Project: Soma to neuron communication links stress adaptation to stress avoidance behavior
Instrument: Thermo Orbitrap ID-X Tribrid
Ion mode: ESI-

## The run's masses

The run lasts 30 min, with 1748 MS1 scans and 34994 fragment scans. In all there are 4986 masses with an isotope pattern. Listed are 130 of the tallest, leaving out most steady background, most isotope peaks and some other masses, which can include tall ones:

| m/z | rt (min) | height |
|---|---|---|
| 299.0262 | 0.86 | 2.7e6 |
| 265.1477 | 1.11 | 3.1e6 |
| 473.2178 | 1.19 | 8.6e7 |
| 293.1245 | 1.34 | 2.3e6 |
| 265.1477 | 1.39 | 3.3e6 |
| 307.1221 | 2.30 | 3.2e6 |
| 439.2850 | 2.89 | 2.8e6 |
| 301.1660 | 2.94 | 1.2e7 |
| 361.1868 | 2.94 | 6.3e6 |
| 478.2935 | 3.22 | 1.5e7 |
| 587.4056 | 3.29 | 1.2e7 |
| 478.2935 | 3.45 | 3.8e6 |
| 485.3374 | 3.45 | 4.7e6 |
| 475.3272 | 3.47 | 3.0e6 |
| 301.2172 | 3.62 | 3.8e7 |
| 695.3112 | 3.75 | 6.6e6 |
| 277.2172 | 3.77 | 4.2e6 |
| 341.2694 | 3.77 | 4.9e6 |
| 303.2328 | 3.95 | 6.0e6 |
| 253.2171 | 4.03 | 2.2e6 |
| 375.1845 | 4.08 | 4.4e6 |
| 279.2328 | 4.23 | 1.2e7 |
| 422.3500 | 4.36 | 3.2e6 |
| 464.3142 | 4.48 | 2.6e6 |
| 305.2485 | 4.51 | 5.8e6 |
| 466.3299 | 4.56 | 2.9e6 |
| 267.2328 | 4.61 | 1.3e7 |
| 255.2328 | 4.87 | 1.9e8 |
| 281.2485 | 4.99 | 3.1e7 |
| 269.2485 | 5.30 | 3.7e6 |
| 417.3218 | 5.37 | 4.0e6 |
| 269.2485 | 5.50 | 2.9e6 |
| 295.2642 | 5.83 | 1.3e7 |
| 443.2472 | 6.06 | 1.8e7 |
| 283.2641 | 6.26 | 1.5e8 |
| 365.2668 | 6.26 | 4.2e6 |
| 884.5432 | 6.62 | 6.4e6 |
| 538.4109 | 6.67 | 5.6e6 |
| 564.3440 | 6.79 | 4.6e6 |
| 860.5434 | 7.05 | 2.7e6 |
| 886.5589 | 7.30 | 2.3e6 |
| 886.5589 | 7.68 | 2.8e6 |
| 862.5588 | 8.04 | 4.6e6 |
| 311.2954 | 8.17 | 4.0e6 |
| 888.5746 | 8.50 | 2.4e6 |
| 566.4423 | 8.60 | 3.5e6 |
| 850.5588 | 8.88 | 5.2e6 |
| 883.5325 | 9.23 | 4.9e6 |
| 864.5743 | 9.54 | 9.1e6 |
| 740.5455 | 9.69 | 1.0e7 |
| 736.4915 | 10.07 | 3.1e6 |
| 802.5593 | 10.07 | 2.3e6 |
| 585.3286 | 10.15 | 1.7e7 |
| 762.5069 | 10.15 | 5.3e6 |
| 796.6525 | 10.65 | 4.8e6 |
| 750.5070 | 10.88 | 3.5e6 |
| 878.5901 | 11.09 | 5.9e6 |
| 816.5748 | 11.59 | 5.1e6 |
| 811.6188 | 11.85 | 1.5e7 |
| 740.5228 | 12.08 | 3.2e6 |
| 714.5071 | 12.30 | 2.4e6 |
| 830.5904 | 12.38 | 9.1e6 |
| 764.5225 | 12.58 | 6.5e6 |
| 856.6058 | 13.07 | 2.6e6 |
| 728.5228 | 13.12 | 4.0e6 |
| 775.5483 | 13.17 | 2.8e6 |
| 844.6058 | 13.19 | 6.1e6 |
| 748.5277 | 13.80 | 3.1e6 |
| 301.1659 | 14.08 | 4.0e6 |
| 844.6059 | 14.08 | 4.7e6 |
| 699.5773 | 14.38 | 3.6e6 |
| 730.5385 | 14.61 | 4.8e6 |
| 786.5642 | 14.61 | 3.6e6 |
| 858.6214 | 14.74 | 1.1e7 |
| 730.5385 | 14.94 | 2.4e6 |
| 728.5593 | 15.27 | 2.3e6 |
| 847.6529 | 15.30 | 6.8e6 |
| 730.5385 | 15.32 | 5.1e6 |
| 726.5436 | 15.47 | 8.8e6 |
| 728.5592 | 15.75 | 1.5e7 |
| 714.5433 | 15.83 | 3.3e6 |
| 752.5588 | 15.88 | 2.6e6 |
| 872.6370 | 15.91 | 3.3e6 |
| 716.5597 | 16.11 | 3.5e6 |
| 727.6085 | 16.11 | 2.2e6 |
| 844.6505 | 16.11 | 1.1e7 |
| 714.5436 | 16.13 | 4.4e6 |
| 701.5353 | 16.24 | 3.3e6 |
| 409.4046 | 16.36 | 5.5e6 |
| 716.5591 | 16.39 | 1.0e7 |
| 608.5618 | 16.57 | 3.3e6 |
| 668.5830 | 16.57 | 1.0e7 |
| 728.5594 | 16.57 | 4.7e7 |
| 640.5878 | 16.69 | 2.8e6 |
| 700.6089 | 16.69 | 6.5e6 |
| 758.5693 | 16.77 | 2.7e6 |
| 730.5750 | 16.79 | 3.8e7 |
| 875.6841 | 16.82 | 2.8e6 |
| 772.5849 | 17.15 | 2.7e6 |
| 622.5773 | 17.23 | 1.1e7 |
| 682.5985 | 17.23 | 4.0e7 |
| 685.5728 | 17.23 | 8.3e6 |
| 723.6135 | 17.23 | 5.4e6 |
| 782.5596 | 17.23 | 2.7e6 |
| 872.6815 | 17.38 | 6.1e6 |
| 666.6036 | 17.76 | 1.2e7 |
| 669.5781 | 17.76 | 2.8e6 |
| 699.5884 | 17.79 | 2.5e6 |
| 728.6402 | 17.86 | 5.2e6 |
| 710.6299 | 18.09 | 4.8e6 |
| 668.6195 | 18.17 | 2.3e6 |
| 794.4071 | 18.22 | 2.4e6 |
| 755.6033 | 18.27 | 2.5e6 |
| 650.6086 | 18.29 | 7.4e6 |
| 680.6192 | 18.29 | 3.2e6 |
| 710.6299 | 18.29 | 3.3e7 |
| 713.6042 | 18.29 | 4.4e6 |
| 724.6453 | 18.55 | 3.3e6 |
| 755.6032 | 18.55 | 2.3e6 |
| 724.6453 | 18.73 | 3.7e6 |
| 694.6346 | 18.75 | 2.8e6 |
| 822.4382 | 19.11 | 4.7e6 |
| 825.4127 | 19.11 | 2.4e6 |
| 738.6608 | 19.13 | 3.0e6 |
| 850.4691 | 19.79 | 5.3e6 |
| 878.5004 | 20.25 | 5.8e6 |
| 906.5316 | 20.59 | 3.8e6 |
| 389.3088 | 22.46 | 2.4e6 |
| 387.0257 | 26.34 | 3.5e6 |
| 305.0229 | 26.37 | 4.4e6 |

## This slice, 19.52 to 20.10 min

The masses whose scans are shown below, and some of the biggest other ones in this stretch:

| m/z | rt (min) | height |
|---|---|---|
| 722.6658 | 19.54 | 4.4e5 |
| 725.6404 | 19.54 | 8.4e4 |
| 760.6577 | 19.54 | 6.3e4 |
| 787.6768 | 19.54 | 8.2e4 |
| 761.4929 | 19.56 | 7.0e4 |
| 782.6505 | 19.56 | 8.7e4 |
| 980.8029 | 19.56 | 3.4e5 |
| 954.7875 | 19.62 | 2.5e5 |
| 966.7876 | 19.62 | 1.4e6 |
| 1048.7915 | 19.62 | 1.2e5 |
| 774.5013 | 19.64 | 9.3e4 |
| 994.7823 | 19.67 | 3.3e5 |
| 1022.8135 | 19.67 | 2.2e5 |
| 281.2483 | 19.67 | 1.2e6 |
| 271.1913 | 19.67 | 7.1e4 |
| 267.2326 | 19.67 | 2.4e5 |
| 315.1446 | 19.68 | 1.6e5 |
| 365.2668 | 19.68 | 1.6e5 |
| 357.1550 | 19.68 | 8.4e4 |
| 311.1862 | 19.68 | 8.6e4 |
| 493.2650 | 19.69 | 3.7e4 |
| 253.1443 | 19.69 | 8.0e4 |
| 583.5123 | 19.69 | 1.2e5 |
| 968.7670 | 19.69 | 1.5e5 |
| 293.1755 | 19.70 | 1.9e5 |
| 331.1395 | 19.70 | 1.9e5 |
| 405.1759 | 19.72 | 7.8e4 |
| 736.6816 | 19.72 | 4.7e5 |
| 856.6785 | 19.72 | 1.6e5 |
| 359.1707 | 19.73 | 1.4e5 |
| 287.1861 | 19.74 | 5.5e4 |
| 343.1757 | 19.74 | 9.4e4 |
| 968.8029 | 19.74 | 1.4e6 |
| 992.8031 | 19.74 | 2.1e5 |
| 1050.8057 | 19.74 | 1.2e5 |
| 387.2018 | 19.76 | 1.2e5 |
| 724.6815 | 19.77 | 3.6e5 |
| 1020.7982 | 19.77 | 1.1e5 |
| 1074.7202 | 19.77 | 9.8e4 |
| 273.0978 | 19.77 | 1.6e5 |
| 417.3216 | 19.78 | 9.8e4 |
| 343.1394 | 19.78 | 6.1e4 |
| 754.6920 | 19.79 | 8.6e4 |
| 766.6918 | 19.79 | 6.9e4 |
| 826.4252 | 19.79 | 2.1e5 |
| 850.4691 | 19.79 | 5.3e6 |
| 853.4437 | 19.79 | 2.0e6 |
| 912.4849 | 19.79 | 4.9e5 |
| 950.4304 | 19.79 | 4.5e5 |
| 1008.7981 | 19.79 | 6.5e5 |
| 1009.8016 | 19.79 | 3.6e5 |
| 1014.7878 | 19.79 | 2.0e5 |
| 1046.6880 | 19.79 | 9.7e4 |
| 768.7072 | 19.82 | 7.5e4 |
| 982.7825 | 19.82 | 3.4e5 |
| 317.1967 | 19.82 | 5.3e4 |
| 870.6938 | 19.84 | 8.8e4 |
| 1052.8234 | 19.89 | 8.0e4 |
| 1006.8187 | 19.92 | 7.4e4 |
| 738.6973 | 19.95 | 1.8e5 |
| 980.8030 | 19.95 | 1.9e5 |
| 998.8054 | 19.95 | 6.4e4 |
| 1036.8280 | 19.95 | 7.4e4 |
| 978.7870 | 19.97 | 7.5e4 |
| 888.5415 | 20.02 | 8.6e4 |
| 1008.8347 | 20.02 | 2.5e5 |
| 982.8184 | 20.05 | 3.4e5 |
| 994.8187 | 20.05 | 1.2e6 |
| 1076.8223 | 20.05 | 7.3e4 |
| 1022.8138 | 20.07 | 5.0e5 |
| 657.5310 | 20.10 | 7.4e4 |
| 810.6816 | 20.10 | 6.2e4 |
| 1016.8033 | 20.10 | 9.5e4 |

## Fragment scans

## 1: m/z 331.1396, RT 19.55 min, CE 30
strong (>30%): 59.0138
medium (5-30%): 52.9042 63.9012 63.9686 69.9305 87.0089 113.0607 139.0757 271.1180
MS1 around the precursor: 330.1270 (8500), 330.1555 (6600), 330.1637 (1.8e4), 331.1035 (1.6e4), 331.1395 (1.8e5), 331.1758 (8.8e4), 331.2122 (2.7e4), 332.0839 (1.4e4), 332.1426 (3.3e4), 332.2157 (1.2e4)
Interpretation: The ion is C15H23O8-. Confidence 0.99.
Fragment ions: m/z 59.0138 C2H3O2-; m/z 87.0089 C3H3O3-; m/z 113.0607 C6H9O2-; m/z 139.0757 C8H11O2-; m/z 271.1180 C13H19O6-

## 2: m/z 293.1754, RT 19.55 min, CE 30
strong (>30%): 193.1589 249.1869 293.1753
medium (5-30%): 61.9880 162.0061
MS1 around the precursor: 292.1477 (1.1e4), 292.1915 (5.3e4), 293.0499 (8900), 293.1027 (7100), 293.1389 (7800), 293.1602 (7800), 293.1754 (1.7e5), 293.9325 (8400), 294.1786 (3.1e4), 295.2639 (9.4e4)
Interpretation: The ion is C17H25O4-. Confidence 1.00.
Fragment ions: m/z 193.1589 C13H21O-; m/z 249.1869 C16H25O2-; m/z 293.1753 C17H25O4- precursor

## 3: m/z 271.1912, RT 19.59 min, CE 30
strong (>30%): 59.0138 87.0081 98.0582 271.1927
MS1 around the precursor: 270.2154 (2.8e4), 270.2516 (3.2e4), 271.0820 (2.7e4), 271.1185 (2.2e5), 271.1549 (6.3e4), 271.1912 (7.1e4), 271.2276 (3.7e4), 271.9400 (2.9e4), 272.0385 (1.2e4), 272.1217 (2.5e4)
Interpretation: The ion is C15H27O4-. Confidence 0.98.
Fragment ions: m/z 59.0138 C2H3O2-; m/z 87.0081 C3H3O3-; m/z 271.1927 C15H27O4- precursor

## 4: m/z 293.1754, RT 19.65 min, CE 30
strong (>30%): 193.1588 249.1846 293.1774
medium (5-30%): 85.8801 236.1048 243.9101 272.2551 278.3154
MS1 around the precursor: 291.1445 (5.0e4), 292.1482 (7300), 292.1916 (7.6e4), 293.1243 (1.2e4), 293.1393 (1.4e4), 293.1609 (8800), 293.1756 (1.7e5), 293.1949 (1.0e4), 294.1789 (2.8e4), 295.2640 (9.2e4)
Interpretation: The ion is C17H25O4-. Confidence 0.98.
Fragment ions: m/z 193.1588 C13H21O-; m/z 236.1048 C13H16O4-•; m/z 293.1774 C17H25O4- precursor

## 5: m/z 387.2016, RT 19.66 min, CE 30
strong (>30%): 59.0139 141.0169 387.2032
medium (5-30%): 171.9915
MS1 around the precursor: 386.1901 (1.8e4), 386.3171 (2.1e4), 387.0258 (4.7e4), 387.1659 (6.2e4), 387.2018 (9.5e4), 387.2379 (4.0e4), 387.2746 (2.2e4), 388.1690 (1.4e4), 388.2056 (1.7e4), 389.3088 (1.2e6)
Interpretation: Ion formula probably C19H31O8-. A better scan would help confirm this. Some main peaks are unassigned, so the spectrum may be mixed. The spectrum may be mixed.

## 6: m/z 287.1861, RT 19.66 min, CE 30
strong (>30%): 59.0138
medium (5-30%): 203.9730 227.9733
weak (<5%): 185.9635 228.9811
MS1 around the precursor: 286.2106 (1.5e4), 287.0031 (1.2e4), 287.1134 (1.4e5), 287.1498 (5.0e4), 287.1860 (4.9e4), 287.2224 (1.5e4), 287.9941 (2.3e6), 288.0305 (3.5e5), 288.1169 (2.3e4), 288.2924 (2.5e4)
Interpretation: Ion formula probably C15H27O5-. Another ion of the same compound would help confirm this. Confidence 0.61. The spectrum may be mixed.
Fragment ions: m/z 59.0138 C2H3O2-

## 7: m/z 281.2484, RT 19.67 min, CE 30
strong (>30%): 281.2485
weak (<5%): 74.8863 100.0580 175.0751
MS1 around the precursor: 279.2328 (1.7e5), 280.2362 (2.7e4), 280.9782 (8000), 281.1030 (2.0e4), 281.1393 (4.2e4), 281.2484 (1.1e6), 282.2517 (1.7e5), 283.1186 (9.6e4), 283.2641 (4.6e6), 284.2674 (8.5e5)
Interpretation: Ion formula probably C18H33O2-. A better scan would help confirm this.

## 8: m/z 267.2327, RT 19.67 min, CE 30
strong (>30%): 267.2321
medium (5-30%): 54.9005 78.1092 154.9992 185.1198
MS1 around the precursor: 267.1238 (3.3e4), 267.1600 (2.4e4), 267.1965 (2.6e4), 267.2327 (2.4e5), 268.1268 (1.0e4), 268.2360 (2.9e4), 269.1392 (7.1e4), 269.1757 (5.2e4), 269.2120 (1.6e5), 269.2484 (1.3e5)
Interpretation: Ion formula probably C17H31O2-. Another ion of the same compound would help confirm this.

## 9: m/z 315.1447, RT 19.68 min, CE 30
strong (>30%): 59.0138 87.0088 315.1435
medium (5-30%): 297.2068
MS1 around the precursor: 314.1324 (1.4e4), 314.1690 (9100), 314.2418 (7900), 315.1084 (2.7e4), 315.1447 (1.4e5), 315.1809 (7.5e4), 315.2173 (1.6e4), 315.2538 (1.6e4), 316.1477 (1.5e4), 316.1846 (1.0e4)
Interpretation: The ion is C15H23O7-. A better scan would help confirm this. Confidence 0.93.
Fragment ions: m/z 59.0138 C2H3O2-; m/z 87.0088 C3H3O3-; m/z 315.1435 C15H23O7- precursor

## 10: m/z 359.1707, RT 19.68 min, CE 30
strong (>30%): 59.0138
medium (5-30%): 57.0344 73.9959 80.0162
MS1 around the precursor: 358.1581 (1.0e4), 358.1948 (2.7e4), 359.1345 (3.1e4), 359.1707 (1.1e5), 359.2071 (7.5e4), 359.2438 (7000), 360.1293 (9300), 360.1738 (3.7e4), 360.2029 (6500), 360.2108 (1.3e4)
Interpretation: The ion is C17H27O8-. Confidence 0.90.
Fragment ions: m/z 57.0344 C3H5O-; m/z 59.0138 C2H3O2-

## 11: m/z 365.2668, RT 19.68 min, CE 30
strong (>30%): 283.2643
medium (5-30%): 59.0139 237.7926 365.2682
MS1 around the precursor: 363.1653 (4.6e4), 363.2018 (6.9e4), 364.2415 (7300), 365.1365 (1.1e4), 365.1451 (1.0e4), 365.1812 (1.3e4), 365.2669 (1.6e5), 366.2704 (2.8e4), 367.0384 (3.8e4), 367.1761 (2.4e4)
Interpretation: Ion formula probably C20H38NaO4-. Another ion of the same compound would help confirm this. Confidence 0.80.
Fragment ions: m/z 59.0139 C2H3O2-; m/z 283.2643 C18H35O2-; m/z 365.2682 C20H38NaO4- precursor

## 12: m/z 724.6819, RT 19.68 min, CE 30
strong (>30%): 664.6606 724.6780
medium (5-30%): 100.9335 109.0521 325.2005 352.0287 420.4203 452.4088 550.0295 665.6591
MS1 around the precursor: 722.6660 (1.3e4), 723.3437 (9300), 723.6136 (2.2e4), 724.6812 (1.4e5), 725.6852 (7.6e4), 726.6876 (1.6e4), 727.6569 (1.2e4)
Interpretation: Tentatively the lipid Cer 43:0;O2 (C43H87NO3, [M+CH3COO]-). Confidence 0.63.
Fragment ions: m/z 420.4203 C28H54NO-; m/z 664.6606 C43H86NO3-; m/z 724.6780 C45H90NO5- precursor

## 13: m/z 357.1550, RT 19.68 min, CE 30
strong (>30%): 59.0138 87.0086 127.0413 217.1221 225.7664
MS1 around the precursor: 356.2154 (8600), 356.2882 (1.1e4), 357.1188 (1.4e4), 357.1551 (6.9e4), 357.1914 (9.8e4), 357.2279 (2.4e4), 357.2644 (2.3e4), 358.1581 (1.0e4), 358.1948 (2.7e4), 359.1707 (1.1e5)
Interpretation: Ion formula probably C17H25O8-. Confidence 0.72. The spectrum may be mixed.
Fragment ions: m/z 59.0138 C2H3O2-; m/z 87.0086 C3H3O3-

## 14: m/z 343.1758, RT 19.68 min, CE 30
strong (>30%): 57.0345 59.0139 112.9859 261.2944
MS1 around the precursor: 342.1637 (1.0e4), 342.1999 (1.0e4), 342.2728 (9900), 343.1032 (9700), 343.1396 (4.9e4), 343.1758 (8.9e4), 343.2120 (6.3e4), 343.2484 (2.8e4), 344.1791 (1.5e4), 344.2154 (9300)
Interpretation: The ion is C17H27O7-. Confidence 0.95.
Fragment ions: m/z 57.0345 C3H5O-; m/z 59.0139 C2H3O2-

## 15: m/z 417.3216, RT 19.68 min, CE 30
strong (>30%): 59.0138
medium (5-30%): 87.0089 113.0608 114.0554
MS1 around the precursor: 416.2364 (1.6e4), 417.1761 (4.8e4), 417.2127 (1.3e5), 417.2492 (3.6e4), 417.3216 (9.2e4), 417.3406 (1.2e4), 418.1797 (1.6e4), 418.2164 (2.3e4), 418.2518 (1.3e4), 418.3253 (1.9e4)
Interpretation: The ion is C23H45O6-. Confidence 0.96.
Fragment ions: m/z 59.0138 C2H3O2-; m/z 87.0089 C3H3O3-; m/z 113.0608 C6H9O2-

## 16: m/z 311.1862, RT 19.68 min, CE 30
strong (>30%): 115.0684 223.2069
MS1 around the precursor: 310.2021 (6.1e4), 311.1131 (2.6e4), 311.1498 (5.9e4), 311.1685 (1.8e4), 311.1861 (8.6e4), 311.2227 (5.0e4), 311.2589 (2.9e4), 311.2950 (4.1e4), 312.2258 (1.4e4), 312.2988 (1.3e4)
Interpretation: The ion is C17H27O5-. A better scan would help confirm this. Confidence 0.90. The spectrum may be mixed.
Fragment ions: m/z 223.2069 C15H27O-

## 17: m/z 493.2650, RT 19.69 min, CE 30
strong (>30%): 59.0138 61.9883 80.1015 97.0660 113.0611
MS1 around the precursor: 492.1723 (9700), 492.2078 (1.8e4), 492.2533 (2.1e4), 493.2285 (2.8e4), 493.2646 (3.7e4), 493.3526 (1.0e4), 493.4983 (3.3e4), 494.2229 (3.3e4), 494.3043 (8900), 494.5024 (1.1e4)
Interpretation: Ion formula probably C23H41O11-. Another ion of the same compound would help confirm this. Confidence 0.52. The spectrum may be mixed.
Fragment ions: m/z 59.0138 C2H3O2-; m/z 97.0660 C6H9O-; m/z 113.0611 C6H9O2-

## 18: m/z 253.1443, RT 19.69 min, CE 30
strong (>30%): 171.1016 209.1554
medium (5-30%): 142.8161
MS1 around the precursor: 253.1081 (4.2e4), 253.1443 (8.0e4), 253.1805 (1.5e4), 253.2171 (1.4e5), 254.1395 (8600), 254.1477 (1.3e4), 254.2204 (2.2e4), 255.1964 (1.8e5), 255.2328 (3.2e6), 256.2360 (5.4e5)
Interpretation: C14H21O4-; most likely C14H22O4 as [M-H]-. No structure assigned. Confidence 0.81. The spectrum may be mixed.
Possible structures for C14H22O4 [M-H]- (probability): C=C1C(=O)OC(CCCCCCCC)C1C(=O)O: 26%; 4-methyl-2-octyl-5-oxo-2H-furan-3-carboxylic acid, CCCCCCCCC1OC(=O)C(C)=C1C(=O)O: 4%; none of these: 70%
Fragment ions: m/z 209.1554 C13H21O2-

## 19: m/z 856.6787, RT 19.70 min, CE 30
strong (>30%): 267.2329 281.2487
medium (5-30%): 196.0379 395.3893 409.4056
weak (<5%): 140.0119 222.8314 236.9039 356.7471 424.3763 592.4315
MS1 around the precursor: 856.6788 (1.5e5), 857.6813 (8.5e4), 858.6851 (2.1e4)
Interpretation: [M-H]- of PE 18:1_26:0, C49H96NO8P (rule-based lipid annotation). Double-bond positions are not determined.
Fragment ions: m/z 140.0119 C2H7NO4P-; m/z 196.0379 C5H11NO5P-; m/z 267.2329 C17H31O2-; m/z 281.2487 C18H33O2-; m/z 395.3893 C26H51O2-; m/z 409.4056 C27H53O2-

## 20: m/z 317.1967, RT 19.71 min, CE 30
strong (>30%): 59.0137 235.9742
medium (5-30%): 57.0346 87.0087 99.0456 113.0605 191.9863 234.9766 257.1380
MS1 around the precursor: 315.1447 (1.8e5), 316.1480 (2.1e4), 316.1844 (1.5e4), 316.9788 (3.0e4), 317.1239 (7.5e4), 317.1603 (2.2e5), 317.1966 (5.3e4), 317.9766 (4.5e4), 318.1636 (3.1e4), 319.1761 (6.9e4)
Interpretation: The ion is C16H29O6-. Confidence 0.98.
Fragment ions: m/z 57.0346 C3H5O-; m/z 59.0137 C2H3O2-; m/z 87.0087 C3H3O3-; m/z 99.0456 C5H7O2-; m/z 113.0605 C6H9O2-

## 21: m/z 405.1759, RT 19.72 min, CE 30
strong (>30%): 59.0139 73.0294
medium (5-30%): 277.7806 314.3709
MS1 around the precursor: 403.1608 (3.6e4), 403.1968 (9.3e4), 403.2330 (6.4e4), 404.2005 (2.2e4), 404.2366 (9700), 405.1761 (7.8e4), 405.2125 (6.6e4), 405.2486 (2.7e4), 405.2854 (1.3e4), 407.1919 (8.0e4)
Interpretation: The ion is C18H29O10-. Confidence 0.92.
Fragment ions: m/z 59.0139 C2H3O2-; m/z 73.0294 C3H5O2-

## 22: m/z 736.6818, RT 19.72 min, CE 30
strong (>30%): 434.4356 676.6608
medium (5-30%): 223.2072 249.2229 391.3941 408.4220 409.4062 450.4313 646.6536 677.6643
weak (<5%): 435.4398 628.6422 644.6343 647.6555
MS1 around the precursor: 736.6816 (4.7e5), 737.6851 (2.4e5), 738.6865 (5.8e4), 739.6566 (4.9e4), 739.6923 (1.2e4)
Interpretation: C46H90NO5-; most likely C44H87NO3 as [M+CH3COO]-. No structure assigned. Confidence 0.99. Class: Sphingolipids.
Fragment ions: m/z 223.2072 C15H27O-; m/z 249.2229 C17H29O-; m/z 391.3941 C27H51O-; m/z 408.4220 C27H54NO-; m/z 409.4062 C27H53O2-; m/z 434.4356 C29H56NO-; m/z 450.4313 C29H56NO2-; m/z 676.6608 C44H86NO3-

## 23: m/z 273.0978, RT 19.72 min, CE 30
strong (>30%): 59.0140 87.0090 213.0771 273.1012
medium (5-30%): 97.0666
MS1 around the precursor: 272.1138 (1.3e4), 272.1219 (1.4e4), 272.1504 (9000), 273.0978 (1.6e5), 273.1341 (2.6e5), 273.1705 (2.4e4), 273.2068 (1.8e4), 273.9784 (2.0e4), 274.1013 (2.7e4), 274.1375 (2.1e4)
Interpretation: The ion is C12H17O7-. Confidence 0.98.
Fragment ions: m/z 59.0140 C2H3O2-; m/z 87.0090 C3H3O3-; m/z 97.0666 C6H9O-; m/z 213.0771 C10H13O5-

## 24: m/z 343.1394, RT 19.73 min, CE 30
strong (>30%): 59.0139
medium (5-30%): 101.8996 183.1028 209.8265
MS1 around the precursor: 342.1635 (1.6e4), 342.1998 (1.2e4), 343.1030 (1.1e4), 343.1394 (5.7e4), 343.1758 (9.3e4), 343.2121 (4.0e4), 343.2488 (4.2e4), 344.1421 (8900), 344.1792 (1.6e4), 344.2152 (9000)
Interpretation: The ion is C16H23O8-. Confidence 0.94.
Fragment ions: m/z 59.0139 C2H3O2-; m/z 183.1028 C10H15O3-

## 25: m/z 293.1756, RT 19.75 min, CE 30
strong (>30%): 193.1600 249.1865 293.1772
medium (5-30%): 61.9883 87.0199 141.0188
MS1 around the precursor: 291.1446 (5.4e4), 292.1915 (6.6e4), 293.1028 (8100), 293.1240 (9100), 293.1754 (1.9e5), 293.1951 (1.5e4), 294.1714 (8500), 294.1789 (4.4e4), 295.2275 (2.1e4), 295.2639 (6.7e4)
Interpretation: The ion is C17H25O4-. Confidence 0.99.
Fragment ions: m/z 141.0188 C6H5O4-; m/z 193.1600 C13H21O-; m/z 249.1865 C16H25O2-; m/z 293.1772 C17H25O4- precursor

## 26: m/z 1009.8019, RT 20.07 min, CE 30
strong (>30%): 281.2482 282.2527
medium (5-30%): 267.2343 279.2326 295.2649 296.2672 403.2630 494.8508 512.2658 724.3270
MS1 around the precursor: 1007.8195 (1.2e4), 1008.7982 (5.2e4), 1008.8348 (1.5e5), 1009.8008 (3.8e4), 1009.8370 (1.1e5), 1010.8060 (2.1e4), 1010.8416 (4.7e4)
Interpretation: [M-H]- of C59H112NO9P; a weak lead is CCCCCC=CCC=CCCCCCCCC(=O)OCC(COP(=O)(O)OCCNC(=O)CCCCC)OC(=O)CCCCCCCCCCCCCCCCCCCCCCCCCCCCC or something close to it. Confidence 0.52. Class: Glycerophospholipids. The selected precursor is its M+1 isotope peak. The spectrum may be mixed.

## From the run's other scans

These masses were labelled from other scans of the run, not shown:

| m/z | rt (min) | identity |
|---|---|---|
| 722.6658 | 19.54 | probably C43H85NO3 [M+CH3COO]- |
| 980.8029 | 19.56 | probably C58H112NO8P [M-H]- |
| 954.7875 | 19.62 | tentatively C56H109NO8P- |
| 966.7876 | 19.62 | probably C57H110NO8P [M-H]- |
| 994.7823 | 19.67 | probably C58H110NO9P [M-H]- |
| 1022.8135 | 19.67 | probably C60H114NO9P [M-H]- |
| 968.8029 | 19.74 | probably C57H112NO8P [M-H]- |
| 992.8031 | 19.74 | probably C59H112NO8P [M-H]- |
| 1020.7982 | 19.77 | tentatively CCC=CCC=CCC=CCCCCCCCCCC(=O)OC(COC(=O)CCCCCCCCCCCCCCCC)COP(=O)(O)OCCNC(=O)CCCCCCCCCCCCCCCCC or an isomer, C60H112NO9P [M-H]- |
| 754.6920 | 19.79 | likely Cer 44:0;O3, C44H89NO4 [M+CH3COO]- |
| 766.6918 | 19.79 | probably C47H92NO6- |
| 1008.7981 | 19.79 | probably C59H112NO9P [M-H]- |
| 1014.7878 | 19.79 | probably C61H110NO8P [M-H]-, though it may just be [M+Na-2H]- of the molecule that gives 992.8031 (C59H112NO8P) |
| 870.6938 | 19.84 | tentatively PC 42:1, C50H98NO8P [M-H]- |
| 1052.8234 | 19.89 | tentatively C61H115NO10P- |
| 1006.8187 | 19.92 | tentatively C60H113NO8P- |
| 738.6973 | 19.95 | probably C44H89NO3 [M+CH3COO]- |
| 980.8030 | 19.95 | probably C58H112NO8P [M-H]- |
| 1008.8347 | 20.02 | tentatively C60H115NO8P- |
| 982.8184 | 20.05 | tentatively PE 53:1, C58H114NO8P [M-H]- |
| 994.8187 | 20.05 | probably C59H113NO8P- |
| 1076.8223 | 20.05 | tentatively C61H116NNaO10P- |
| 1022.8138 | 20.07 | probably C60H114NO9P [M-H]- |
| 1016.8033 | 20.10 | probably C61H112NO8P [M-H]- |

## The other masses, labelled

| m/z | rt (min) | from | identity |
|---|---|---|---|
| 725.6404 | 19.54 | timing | probably [M+NO3]- of the molecule that gives 722.6658 (C43H85NO3) |
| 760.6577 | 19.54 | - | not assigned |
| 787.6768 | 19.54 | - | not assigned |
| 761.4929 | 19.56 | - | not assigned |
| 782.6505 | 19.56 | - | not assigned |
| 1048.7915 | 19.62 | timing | probably [M-H+CH3COONa]- of the molecule that gives 966.7876 (C57H110NO8P) |
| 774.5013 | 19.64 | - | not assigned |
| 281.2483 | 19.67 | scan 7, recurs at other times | tentatively C18H33O2- (perhaps background, or a peak's tail) |
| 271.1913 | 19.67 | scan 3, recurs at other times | C15H27O4- (perhaps background, or a peak's tail) |
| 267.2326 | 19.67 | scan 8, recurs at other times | tentatively C17H31O2- (perhaps background, or a peak's tail) |
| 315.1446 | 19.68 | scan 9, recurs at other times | probably C15H23O7- (perhaps background, or a peak's tail) |
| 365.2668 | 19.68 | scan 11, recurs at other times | tentatively C20H38NaO4- (perhaps background, or a peak's tail) |
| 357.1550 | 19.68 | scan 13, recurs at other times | tentatively C17H25O8- (the spectrum may be mixed) (perhaps background, or a peak's tail) |
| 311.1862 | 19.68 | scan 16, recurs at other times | probably C17H27O5- (the spectrum may be mixed) (perhaps background, or a peak's tail) |
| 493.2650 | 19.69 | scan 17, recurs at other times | tentatively C23H41O11- (the spectrum may be mixed) (perhaps background, or a peak's tail) |
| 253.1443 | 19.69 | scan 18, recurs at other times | probably C14H22O4 [M-H]- (the spectrum may be mixed) (perhaps background, or a peak's tail) |
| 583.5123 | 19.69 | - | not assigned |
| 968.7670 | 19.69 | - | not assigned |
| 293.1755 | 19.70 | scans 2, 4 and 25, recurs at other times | C17H25O4- (perhaps background, or a peak's tail) |
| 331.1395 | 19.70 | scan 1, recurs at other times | C15H23O8- (perhaps background, or a peak's tail) |
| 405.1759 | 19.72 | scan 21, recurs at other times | C18H29O10- (perhaps background, or a peak's tail) |
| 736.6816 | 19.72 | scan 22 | probably C44H87NO3 [M+CH3COO]- |
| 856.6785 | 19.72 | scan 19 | PE 18:1_26:0, C49H96NO8P [M-H]- |
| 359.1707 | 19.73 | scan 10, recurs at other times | C17H27O8- (perhaps background, or a peak's tail) |
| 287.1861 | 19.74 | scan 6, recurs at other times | tentatively C15H27O5- (the spectrum may be mixed) (perhaps background, or a peak's tail) |
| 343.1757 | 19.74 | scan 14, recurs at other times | C17H27O7- (perhaps background, or a peak's tail) |
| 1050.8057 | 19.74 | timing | probably [M-H+CH3COONa]- of the molecule that gives 968.8029 (C57H112NO8P) |
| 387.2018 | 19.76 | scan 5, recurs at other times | tentatively C19H31O8- (the spectrum may be mixed) (perhaps background, or a peak's tail) |
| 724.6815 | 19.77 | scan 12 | tentatively Cer 43:0;O2, C43H87NO3 [M+CH3COO]- |
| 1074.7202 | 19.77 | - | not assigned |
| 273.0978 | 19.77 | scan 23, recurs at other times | C12H17O7- (perhaps background, or a peak's tail) |
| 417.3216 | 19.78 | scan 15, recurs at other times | C23H45O6- (perhaps background, or a peak's tail) |
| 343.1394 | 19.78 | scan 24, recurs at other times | C16H23O8- (perhaps background, or a peak's tail) |
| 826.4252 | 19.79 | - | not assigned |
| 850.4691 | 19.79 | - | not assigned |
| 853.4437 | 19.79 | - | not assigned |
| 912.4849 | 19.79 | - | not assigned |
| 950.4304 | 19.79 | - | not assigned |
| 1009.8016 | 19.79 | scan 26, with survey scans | probably an isotope peak of 1008.7981 |
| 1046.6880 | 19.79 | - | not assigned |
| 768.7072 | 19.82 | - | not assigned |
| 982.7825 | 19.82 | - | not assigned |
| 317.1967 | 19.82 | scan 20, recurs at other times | C16H29O6- (perhaps background, or a peak's tail) |
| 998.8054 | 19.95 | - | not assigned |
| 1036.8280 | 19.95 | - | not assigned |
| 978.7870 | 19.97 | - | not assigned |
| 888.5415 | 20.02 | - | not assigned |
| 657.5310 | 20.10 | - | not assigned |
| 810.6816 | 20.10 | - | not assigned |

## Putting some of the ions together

- At 19.54 min, 2 masses probably come from one molecule, C43H85NO3: 722.6658 [M+CH3COO]- and 725.6404 [M+NO3]-.
- At 19.62 min, 2 masses probably come from one molecule, C57H110NO8P: 966.7876 [M-H]- and 1048.7915 [M-H+CH3COONa]-.
- At 19.74 min, 2 masses probably come from one molecule, C57H112NO8P: 968.8029 [M-H]- and 1050.8057 [M-H+CH3COONa]-.